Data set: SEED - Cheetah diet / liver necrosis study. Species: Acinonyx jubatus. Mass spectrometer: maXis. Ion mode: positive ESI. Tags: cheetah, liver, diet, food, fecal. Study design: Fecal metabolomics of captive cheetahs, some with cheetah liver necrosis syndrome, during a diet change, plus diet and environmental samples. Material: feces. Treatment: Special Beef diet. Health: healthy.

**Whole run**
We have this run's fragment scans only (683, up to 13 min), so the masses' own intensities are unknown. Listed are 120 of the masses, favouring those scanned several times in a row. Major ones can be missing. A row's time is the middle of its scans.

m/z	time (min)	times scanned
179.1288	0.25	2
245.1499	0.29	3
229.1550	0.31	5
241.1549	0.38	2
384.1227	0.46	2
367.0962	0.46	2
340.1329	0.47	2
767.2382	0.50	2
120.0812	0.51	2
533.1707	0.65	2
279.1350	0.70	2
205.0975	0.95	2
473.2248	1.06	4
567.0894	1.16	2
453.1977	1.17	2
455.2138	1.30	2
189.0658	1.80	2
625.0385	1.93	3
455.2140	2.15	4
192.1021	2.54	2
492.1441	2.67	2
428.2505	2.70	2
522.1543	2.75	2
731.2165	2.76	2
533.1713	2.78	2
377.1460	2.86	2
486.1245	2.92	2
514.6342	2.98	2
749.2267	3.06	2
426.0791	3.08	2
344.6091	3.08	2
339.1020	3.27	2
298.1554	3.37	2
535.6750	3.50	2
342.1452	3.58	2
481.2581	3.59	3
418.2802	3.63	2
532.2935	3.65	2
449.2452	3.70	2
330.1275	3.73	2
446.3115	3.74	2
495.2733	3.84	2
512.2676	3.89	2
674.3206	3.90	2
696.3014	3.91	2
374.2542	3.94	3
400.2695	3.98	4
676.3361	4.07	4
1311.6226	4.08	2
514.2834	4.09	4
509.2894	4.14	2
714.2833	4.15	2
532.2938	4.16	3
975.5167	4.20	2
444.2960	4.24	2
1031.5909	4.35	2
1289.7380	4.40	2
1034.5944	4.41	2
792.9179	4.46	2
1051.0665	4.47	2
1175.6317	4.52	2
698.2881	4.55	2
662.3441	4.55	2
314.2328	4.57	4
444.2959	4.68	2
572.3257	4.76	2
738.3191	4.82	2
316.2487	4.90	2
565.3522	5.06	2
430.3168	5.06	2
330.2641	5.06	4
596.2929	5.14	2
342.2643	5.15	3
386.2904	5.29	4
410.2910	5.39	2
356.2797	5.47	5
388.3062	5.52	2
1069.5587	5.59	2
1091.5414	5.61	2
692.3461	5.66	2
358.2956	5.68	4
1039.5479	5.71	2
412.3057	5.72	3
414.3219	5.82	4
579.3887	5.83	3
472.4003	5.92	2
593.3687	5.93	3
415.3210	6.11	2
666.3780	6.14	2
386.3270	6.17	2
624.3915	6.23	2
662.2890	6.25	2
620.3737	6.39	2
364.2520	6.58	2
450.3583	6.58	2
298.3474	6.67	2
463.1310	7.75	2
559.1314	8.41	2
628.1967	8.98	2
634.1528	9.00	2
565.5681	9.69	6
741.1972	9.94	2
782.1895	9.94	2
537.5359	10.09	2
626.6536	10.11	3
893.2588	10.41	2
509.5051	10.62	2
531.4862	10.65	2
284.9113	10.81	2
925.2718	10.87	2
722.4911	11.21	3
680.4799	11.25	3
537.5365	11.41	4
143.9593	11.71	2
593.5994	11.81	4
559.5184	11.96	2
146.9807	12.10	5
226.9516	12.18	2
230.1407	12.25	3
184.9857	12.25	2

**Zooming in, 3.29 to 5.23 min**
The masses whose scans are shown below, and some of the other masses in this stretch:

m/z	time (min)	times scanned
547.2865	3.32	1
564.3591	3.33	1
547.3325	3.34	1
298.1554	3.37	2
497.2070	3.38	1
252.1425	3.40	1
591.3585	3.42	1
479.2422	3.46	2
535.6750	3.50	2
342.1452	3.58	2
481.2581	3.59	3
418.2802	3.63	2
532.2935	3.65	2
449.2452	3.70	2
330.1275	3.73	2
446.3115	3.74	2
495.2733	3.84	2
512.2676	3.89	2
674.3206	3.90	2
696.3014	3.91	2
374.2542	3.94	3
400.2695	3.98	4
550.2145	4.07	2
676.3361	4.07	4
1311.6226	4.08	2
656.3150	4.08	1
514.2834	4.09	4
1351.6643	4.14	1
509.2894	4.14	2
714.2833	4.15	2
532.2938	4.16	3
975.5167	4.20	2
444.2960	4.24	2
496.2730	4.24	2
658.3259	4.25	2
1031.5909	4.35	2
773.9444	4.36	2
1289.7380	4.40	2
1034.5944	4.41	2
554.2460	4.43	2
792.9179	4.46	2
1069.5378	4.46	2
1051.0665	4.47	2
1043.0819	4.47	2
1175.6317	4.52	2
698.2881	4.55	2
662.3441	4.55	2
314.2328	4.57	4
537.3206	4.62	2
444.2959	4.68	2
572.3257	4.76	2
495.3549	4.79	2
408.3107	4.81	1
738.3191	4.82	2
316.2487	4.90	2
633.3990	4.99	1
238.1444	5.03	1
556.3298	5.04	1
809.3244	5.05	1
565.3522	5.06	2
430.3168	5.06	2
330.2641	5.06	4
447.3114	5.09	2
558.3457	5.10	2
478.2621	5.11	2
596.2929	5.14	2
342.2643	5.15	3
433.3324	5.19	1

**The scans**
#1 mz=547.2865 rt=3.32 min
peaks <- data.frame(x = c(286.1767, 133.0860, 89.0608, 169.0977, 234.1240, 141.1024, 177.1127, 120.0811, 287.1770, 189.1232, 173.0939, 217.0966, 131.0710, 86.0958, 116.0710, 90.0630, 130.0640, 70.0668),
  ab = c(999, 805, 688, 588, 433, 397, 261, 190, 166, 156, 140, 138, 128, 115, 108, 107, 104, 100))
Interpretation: Ion C26H39N6O7+, likely [M+H]+ of C26H38N6O7; structure open. Confidence 0.85.
Assigned peaks:
287.1770: C17H23N2O2+
286.1767: C13H24N3O4+
234.1240: C12H16N3O2+
189.1232: C8H17N2O3+
169.0977: C8H13N2O2+
141.1024: C7H13N2O+
131.0710: C6H11O3+
120.0811: C8H10N+
116.0710: C5H10NO2+
86.0958: C5H12N+
Structure candidates for C26H38N6O7 [M+H]+, most likely first:
CC(NC(=O)C1CCCN1C(=O)C(Cc1ccccc1)NC(=O)C(N)CC(N)=O)C(=O)NC(C(=O)O)C(C)C (in silico): 17%
other: 83%

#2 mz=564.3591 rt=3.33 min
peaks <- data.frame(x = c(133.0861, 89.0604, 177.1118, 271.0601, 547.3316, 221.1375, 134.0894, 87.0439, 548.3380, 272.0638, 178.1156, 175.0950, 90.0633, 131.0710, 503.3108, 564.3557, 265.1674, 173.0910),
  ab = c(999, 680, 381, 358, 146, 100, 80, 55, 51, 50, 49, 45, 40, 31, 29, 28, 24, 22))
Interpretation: C24H50O13, [M+NH4]+: dodecaethylene glycol or an isomer (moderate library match). C(COCCOCCOCCOCCOCCOCCO)OCCOCCOCCOCCOCCO. (Organooxygen compounds).
Assigned peaks:
564.3557: C24H54NO13+ (precursor)
547.3316: C24H51O13+ (NH3 lost)
177.1118: C8H17O4+
133.0861: C6H13O3+
131.0710: C6H11O3+
89.0604: C4H9O2+
87.0439: C4H7O2+

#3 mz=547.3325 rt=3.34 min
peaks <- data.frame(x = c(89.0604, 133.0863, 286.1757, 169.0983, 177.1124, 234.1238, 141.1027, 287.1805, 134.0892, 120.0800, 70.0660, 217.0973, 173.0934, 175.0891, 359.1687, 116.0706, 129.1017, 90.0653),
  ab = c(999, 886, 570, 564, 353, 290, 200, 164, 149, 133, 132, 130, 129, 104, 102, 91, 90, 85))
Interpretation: Appears at about the same time as scan 2, and together they fit one molecule, C24H50O13, as [M+NH4]+ there and [M+H]+ here. Without that clue: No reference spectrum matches. Formula: undetermined. Small ions: 141.1027 C7H13N2O+, 133.0863 C6H13O3+, 116.0706 C5H10NO2+, 89.0604 C4H9O2+, 70.0660 C4H8N+.

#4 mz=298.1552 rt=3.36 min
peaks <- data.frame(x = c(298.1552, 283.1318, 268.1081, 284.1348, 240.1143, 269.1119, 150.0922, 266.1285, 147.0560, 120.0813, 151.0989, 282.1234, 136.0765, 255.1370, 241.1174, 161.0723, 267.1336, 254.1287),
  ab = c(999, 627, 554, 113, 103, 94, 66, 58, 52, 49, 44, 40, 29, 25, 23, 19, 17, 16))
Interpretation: Tentatively COc1ccc2nc(Cc3ncc(C)c(OC)c3C)[nH]c2c1 (C17H19N3O2, [M+H]+). Confidence 0.52.
Assigned peaks:
298.1552: C17H20N3O2+ (precursor)
283.1318: C16H17N3O2+•
282.1234: C16H16N3O2+ (CH4 lost)
268.1081: C15H14N3O2+ (C2H6 lost)
266.1285: C16H16N3O+ (CH4O lost)
240.1143: C14H14N3O+ (C3H6O lost)
150.0922: C9H12NO+
147.0560: C8H7N2O+
136.0765: C8H10NO+
120.0813: C8H10N+
Structure candidates for C17H19N3O2 [M+H]+, most likely first:
COc1ccc2nc(Cc3ncc(C)c(OC)c3C)[nH]c2c1: 52%
C=C1C(C)=C(OC)C(C)=CN1c1nc2ccc(OC)cc2[nH]1: 16%
COc1ccc2c(c1)=NC(C)(c1ncc(C)c(OC)c1C)N=2: 4%
other: 28%

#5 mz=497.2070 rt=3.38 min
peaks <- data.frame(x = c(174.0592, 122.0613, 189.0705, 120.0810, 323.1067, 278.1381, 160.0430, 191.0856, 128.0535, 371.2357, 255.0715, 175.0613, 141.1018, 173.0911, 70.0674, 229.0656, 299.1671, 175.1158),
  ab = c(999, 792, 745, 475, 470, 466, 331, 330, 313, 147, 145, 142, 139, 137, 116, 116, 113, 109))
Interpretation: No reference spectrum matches. Formula: undetermined. Small ions: 120.0810 C8H10N+.

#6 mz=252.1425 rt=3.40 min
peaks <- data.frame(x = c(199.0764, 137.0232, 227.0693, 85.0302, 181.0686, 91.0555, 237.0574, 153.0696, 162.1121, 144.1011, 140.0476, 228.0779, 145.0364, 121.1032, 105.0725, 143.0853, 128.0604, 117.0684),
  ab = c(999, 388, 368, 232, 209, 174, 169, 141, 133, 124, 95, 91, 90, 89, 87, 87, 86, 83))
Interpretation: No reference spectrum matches. Formula: undetermined.

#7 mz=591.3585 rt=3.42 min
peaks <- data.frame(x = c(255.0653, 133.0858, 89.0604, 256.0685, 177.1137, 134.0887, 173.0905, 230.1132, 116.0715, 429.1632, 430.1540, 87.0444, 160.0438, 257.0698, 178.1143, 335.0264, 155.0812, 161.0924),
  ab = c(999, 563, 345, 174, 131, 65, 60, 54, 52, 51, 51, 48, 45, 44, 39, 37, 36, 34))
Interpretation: [M+H]+ of C26H54O14; a weak lead is HO-PEG13-OH, OCCOCCOCCOCCOCCOCCOCCOCCOCCOCCOCCOCCOCCO or something close to it. Confidence 0.61.
Assigned peaks:
255.0653: C15H11O4+
133.0858: C6H13O3+
89.0604: C4H9O2+
87.0444: C4H7O2+
Structure candidates for C26H54O14 [M+H]+, most likely first:
HO-PEG13-OH, OCCOCCOCCOCCOCCOCCOCCOCCOCCOCCOCCOCCOCCO: 35%
other: 65%

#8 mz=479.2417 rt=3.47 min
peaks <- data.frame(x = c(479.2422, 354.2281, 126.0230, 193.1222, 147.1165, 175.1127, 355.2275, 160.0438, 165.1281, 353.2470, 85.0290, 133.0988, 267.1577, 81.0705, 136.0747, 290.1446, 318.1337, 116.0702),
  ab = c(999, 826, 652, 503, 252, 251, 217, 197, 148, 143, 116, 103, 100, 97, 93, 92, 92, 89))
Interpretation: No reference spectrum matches. Formula: undetermined. Small ions: 165.1281 C11H17O+, 147.1165 C11H15+, 116.0702 C5H10NO2+, 85.0290 C4H5O2+, 81.0705 C6H9+.

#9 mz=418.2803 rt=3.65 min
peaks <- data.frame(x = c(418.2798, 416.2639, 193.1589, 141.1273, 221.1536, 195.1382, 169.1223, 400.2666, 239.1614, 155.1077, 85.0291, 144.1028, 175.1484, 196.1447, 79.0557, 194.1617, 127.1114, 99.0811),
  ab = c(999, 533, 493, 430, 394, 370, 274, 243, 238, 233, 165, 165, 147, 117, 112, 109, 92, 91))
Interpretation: Ion formula probably C21H40NO7+. Confidence 0.80. Likely class: Fatty Acyls.
Assigned peaks:
418.2798: C21H40NO7+ (precursor)
221.1536: C14H21O2+
195.1382: C12H19O2+
193.1589: C13H21O+
175.1484: C13H19+
169.1223: C10H17O2+
155.1077: C9H15O2+
144.1028: C7H14NO2+
141.1273: C9H17O+
127.1114: C8H15O+
99.0811: C6H11O+
85.0291: C4H5O2+

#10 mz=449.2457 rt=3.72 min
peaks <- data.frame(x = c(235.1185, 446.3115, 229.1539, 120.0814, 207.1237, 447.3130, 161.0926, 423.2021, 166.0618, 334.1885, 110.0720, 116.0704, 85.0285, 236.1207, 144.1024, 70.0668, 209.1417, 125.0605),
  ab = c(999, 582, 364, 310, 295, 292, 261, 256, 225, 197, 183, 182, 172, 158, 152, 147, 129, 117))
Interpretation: Probably not a sample metabolite as such: magnesium adduct ion, MgC17H37N4O8+. A better scan would help confirm this. Confidence 0.80.

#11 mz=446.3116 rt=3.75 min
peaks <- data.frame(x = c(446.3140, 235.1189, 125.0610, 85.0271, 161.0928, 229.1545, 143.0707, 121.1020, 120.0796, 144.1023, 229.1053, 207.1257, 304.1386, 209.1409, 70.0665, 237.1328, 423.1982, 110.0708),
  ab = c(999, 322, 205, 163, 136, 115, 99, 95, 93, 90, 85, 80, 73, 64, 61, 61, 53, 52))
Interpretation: Ion C23H44NO7+, likely [M+H]+ of C23H43NO7; structure open. A better scan would help confirm this. Confidence 0.80.
Assigned peaks:
446.3140: C23H44NO7+ (precursor)
304.1386: C13H22NO7+
237.1328: C10H21O6+
235.1189: C10H19O6+
209.1409: C12H19NO2+•
207.1257: C12H17NO2+•
144.1023: C7H14NO2+
143.0707: C7H11O3+
125.0610: C7H9O2+
121.1020: C9H13+

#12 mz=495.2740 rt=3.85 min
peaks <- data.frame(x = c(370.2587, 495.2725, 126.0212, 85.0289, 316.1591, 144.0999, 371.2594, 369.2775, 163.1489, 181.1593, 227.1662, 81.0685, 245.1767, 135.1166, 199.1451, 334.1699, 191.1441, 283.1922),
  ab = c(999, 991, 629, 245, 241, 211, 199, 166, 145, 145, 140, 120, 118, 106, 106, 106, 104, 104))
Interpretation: Ion C22H43N2O8S+, likely [M+H]+ of C22H42N2O8S; structure open. Confidence 0.83.
Assigned peaks:
495.2725: C22H43N2O8S+ (precursor)
370.2587: C20H36NO5+
369.2775: C20H37N2O4+
334.1699: C15H28NO5S+
316.1591: C15H26NO4S+
283.1922: C16H27O4+
245.1767: C16H23NO+•
227.1662: C16H21N+•
199.1451: C10H19N2O2+
191.1441: C13H19O+
181.1593: C12H21O+
163.1489: C12H19+
135.1166: C10H15+
85.0289: C4H5O2+
Structure candidates for C22H42N2O8S [M+H]+, most likely first:
C[N+](C)(C)CC(CC(=O)[O-])OC(=O)CCCCCCCCCCCC(=O)NCCS(=O)(=O)O (in silico): 21%
other: 79%

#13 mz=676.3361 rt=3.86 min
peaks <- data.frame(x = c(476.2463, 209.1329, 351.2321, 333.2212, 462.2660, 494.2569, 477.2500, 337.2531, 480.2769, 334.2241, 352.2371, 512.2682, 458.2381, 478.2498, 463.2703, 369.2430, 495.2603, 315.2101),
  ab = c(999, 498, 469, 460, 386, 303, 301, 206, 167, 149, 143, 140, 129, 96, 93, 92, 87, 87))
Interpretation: Ion formula probably C32H54NO12S+. A better scan would help confirm this. Confidence 0.71.
Assigned peaks:
512.2682: C26H42NO7S+
476.2463: C23H40O8S+•
458.2381: C22H36NO9+
369.2430: C24H33O3+
351.2321: C24H31O2+
337.2531: C24H33O+
333.2212: C24H29O+
315.2101: C24H27+
209.1329: C16H17+

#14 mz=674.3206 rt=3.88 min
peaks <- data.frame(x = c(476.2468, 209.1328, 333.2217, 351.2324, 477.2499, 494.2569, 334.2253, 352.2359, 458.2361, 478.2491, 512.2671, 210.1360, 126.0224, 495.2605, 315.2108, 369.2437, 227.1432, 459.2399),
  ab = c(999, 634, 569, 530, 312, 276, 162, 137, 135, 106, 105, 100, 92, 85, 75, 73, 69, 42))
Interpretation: Ion formula probably C32H52NO12S+. Confidence 0.59.
Assigned peaks:
512.2671: C26H42NO7S+
494.2569: C26H40NO6S+
476.2468: C26H38NO5S+
369.2437: C24H33O3+
351.2324: C24H31O2+
333.2217: C24H29O+
315.2108: C24H27+
227.1432: C16H19O+
209.1328: C16H17+
126.0224: C2H8NO3S+
Structure candidates for C32H51NO12S [M+H]+, most likely first:
CC(CCC(=O)NCCS(=O)(=O)O)C1CCC2C3C(O)CC4=CC(=O)CCC4(C)C3CC(OC3OC(CO)C(O)C(O)C3O)C12C (in silico): 8%
CC(CCC(=O)NCCS(=O)(=O)O)C1CCC2C3C(OC4OC(CO)C(O)C(O)C4O)CC4=CC(=O)CCC4(C)C3CC(O)C12C (in silico): 4%
other: 88%

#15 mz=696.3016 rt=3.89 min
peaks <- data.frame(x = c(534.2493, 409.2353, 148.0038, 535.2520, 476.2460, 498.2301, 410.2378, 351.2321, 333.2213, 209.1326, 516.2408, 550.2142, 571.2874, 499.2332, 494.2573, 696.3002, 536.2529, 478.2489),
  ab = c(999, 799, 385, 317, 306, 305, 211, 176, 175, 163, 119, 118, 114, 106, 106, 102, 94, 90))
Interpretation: Ion formula probably C32H51NNaO12S+. Confidence 0.69.
Assigned peaks:
696.3002: C32H51NNaO12S+ (precursor)
571.2874: C30H44NaO9+
534.2493: C26H41NNaO7S+
516.2408: C26H39NNaO6S+
409.2353: C24H34NaO4+
209.1326: C16H17+
Structure candidates for C32H51NO12S [M+Na]+, most likely first:
CC(CCC(=O)NCCS(=O)(=O)O)C1CCC2C3C(O)CC4=CC(=O)CCC4(C)C3CC(OC3OC(CO)C(O)C(O)C3O)C12C (in silico): 12%
CC(CCC(=O)NCCS(=O)(=O)O)C1CCC2C3C(OC4OC(CO)C(O)C(O)C4O)CC4=CC(=O)CCC4(C)C3CC(O)C12C (in silico): 3%
other: 85%

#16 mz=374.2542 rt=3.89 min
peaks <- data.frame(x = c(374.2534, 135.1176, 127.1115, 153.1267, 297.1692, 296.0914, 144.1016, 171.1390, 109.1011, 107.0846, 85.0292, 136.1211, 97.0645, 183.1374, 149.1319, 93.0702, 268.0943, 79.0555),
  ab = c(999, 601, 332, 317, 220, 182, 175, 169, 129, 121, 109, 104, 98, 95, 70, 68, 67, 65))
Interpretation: Ion C19H36NO6+, likely [M+H]+ of C19H35NO6; structure open. Confidence 0.78.
Assigned peaks:
374.2534: C19H36NO6+ (precursor)
297.1692: C16H25O5+
183.1374: C11H19O2+
171.1390: C10H19O2+
149.1319: C11H17+
144.1016: C7H14NO2+
135.1176: C10H15+
127.1115: C8H15O+
109.1011: C8H13+
97.0645: C6H9O+
93.0702: C7H9+
85.0292: C4H5O2+
Structure candidates for C19H35NO6 [M+H]+, most likely first:
CCCCCC(O)C1CCC(CC(=O)OC(CC(=O)[O-])C[N+](C)(C)C)O1 (in silico): 12%
other: 88%

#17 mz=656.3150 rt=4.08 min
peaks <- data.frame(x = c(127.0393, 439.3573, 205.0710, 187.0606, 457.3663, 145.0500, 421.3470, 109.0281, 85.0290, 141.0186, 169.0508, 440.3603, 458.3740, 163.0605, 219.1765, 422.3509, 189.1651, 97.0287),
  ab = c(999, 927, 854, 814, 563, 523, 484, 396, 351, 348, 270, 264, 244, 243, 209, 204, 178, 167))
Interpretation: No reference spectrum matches. Formula: undetermined. Small ions: 127.0393 C6H7O3+, 97.0287 C5H5O2+, 85.0290 C4H5O2+.

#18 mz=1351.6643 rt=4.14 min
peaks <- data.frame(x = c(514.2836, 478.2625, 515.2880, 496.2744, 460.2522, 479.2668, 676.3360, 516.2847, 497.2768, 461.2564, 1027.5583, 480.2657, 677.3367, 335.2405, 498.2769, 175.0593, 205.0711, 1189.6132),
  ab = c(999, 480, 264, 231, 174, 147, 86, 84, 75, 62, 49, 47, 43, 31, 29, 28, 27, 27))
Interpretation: Ion C64H107N2O24S2+, likely [2M+H]+ of C32H53NO12S; structure open. Confidence 0.74. Likely class: Steroids and steroid derivatives. This ion alone may not settle the call.
Assigned peaks:
460.2522: C26H38NO4S+

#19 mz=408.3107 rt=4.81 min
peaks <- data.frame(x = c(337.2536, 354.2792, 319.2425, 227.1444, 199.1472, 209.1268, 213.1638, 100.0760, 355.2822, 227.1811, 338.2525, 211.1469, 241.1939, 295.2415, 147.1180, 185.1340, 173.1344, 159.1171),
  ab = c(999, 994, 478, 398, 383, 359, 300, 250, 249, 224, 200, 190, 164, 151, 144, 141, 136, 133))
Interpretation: Ion C24H42NO4+, likely [M+H]+ of C24H41NO4; structure open. Confidence 0.89. Likely class: Steroids and steroid derivatives.
Assigned peaks:
354.2792: C24H36NO+ (3 H2O lost)
337.2536: C24H33O+
319.2425: C24H31+
295.2415: C22H31+
213.1638: C16H21+
159.1171: C12H15+
147.1180: C11H15+
100.0760: C5H10NO+
Structure candidates for C24H41NO4 [M+H]+, most likely first:
CC(CCC(N)=O)C1CCC2C3C(O)CC4CC(O)CCC4(C)C3CC(O)C12C: 45%
CC(CCC(=O)O)C1CCC2C3C(O)CC4CC(N)CCC4(C)C3CC(O)C12C: 5%
other: 50%

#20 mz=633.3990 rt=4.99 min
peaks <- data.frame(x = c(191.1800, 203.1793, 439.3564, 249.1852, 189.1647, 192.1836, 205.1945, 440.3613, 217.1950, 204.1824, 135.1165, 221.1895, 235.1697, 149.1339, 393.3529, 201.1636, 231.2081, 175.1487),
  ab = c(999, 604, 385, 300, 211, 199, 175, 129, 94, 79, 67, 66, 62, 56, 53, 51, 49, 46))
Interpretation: [M+H]+ of C36H56O9; probably Calenduloside E, CC1(C)CCC2(C(=O)O)CCC3(C)C(=CCC4C5(C)CCC(OC6OC(C(=O)O)C(O)C(O)C6O)C(C)(C)C5CCC43C)C2C1 or a near isomer. Confidence 0.79. Likely class: Prenol lipids.
Assigned peaks:
439.3564: C30H47O2+
393.3529: C29H45+
249.1852: C16H25O2+
235.1697: C15H23O2+
221.1895: C15H25O+
217.1950: C16H25+
205.1945: C15H25+
203.1793: C15H23+
201.1636: C15H21+
191.1800: C14H23+
189.1647: C14H21+
175.1487: C13H19+
135.1165: C10H15+

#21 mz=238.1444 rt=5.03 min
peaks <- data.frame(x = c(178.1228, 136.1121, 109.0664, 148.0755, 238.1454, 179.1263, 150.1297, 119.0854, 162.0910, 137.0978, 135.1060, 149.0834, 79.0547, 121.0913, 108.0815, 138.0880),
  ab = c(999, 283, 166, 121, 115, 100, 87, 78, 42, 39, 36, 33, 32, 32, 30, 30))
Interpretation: Ion C13H20NO3+, likely [M+H]+ of C13H19NO3; structure open. Confidence 0.85.
Assigned peaks:
238.1454: C13H20NO3+ (precursor)
178.1228: C11H16NO+ (C2H4O2 lost)
162.0910: C10H12NO+ (C3H8O2 lost)
148.0755: C9H10NO+ (C4H10O2 lost)
136.1121: C9H14N+
119.0854: C9H11+

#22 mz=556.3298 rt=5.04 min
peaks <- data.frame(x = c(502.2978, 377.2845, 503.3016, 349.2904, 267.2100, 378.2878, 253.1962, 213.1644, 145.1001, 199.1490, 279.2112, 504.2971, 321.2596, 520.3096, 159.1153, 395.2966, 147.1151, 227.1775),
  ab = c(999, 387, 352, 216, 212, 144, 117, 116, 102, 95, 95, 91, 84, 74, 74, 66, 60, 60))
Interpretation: Ion C29H50NO7S+, likely [M+H]+ of C29H49NO7S; structure open. Confidence 0.74. Likely class: Steroids and steroid derivatives.
Assigned peaks:
520.3096: C29H46NO5S+ (2 H2O lost)
502.2978: C29H44NO4S+ (3 H2O lost)
377.2845: C27H37O+
349.2904: C26H37+
279.2112: C21H27+
267.2100: C20H27+
253.1962: C19H25+
213.1644: C16H21+
199.1490: C15H19+
Structure candidates for C29H49NO7S [M+H]+, most likely first:
CC(=CCCC(C)C1CCC2C3C(O)CC4CC(O)CCC4(C)C3CC(O)C12C)C(=O)NCCS(=O)(=O)O (in silico): 12%
other: 88%

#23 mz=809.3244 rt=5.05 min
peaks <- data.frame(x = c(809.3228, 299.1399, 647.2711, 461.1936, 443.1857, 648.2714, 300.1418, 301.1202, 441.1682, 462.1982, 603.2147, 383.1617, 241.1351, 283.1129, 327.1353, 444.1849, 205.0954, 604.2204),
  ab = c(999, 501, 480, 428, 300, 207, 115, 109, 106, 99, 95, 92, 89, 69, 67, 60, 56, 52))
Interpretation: Ion formula probably C40H49N4O14+. Confidence 0.58.
Assigned peaks:
809.3228: C40H49N4O14+ (precursor)
648.2714: C38H38N3O7+
604.2204: C33H34NO10+
603.2147: C24H35N4O14+
461.1936: C23H29N2O8+
383.1617: C21H23N2O5+
327.1353: C18H19N2O4+
301.1202: C16H17N2O4+
299.1399: C17H19N2O3+
241.1351: C15H17N2O+

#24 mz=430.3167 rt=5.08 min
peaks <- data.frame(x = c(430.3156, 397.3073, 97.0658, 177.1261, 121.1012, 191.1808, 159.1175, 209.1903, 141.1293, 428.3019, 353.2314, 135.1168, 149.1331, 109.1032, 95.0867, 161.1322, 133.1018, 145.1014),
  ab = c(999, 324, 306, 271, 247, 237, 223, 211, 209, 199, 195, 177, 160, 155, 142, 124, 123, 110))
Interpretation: The ion is C23H44NO6+. A better scan would help confirm this. Confidence 0.93.
Assigned peaks:
430.3156: C23H44NO6+ (precursor)
353.2314: C20H33O5+
209.1903: C14H25O+
191.1808: C14H23+
161.1322: C12H17+
159.1175: C12H15+
149.1331: C11H17+
145.1014: C11H13+
135.1168: C10H15+
133.1018: C10H13+
121.1012: C9H13+
97.0658: C6H9O+
95.0867: C7H11+

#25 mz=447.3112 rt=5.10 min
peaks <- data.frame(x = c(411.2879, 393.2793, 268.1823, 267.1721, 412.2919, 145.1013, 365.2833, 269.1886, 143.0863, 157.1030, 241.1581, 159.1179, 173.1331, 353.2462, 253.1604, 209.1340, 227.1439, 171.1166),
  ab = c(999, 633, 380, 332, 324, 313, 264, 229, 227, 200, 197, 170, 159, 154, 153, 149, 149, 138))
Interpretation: The ion is C27H43O5+. Confidence 0.99. Likely class: Steroids and steroid derivatives.
Assigned peaks:
393.2793: C27H37O2+ (3 H2O lost)
365.2833: C26H37O+
268.1823: C19H24O+•
241.1581: C17H21O+
227.1439: C16H19O+
209.1340: C16H17+
173.1331: C13H17+
171.1166: C13H15+
159.1179: C12H15+
145.1013: C11H13+
143.0863: C11H11+

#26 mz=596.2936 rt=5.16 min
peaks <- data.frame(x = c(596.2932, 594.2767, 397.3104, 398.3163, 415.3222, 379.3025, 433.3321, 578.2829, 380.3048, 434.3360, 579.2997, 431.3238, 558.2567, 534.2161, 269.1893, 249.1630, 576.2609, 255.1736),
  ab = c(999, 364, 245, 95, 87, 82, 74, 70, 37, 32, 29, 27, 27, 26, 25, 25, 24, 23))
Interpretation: Ion formula probably C26H46NO14+. A better scan would help confirm this.

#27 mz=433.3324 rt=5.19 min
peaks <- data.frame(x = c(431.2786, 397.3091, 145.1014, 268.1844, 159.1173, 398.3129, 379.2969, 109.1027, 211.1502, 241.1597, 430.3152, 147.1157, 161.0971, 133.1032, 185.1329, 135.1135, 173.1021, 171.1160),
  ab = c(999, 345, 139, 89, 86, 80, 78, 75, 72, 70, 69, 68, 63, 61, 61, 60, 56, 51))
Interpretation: Ion formula probably C27H45O4+. Some main peaks are unassigned, so the spectrum may be mixed.

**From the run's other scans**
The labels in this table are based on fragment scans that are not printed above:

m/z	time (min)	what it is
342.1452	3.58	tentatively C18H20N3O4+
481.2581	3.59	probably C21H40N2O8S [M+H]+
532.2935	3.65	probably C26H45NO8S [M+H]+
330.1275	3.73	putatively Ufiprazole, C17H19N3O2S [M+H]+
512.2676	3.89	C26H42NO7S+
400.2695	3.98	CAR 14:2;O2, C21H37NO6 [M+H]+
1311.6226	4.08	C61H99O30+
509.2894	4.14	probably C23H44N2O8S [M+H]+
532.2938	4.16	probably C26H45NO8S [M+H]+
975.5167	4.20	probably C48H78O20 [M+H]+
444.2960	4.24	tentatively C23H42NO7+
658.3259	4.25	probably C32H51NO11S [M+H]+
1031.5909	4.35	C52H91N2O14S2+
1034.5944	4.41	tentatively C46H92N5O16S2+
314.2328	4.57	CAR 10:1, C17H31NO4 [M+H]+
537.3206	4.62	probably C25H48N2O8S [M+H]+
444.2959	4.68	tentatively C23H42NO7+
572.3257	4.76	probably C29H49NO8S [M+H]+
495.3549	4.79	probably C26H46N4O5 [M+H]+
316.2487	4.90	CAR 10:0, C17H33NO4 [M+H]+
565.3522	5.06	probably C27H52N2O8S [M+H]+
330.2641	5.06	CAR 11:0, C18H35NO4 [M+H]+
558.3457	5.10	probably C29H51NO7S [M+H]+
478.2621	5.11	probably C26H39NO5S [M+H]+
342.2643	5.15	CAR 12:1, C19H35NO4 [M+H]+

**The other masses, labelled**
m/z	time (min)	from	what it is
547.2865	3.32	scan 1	probably C26H38N6O7 [M+H]+
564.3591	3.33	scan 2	tentatively dodecaethylene glycol or an isomer, C24H50O13 [M+NH4]+, usually a lab contaminant
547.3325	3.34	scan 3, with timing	probably [M+H]+ of the molecule that gives 564.3591 (tentatively dodecaethylene glycol or an isomer), usually a lab contaminant
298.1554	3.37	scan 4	tentatively COc1ccc2nc(Cc3ncc(C)c(OC)c3C)[nH]c2c1, C17H19N3O2 [M+H]+
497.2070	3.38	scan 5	unlabelled
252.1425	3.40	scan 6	unlabelled
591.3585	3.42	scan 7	tentatively HO-PEG13-OH or an isomer, C26H54O14 [M+H]+, usually a lab contaminant
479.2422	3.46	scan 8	unlabelled
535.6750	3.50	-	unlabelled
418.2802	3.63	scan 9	tentatively C21H40NO7+
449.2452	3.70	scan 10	probably a magnesium adduct ion
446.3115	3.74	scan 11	probably C23H43NO7 [M+H]+
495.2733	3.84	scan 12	probably C22H42N2O8S [M+H]+
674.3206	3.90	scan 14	tentatively C32H52NO12S+
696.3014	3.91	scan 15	tentatively C32H51NNaO12S+
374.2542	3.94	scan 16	probably C19H35NO6 [M+H]+
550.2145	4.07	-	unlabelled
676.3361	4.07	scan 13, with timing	probably [M+H]+ of the molecule that gives 1351.6643 (C32H53NO12S)
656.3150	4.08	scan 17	unlabelled
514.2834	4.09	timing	probably [M+H-H2O]+ of the molecule that gives 532.2938 (C26H45NO8S)
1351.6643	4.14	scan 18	probably C32H53NO12S [2M+H]+
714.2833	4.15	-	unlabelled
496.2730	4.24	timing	probably [M+H-2H2O]+ of the molecule that gives 532.2938 (C26H45NO8S)
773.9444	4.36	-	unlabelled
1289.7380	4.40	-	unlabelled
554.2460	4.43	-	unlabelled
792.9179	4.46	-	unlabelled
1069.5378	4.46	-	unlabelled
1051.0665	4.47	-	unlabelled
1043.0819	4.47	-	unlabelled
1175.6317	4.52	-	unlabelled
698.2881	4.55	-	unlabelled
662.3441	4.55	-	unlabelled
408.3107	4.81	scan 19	probably C24H41NO4 [M+H]+
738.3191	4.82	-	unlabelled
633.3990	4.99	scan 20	likely Calenduloside E or an isomer, C36H56O9 [M+H]+
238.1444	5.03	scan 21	probably C13H19NO3 [M+H]+
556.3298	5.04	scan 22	probably C29H49NO7S [M+H]+
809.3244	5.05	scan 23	tentatively C40H49N4O14+
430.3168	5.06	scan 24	probably C23H44NO6+
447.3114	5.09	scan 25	C27H43O5+
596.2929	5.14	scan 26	tentatively C26H46NO14+
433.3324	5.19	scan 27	tentatively C27H45O4+ (the spectrum may be mixed)

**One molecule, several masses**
- At 3.33 min, 2 masses probably come from one molecule, tentatively dodecaethylene glycol or an isomer (C24H50O13), usually a lab contaminant: 564.3591 [M+NH4]+ and 547.3325 [M+H]+.
- At 4.14 min, 2 masses probably come from one molecule, C32H53NO12S: 1351.6643 [2M+H]+ and 676.3361 [M+H]+.
- At 4.16 min, 3 masses probably come from one molecule, C26H45NO8S: 532.2938 [M+H]+, 514.2834 [M+H-H2O]+ and 496.2730 [M+H-2H2O]+.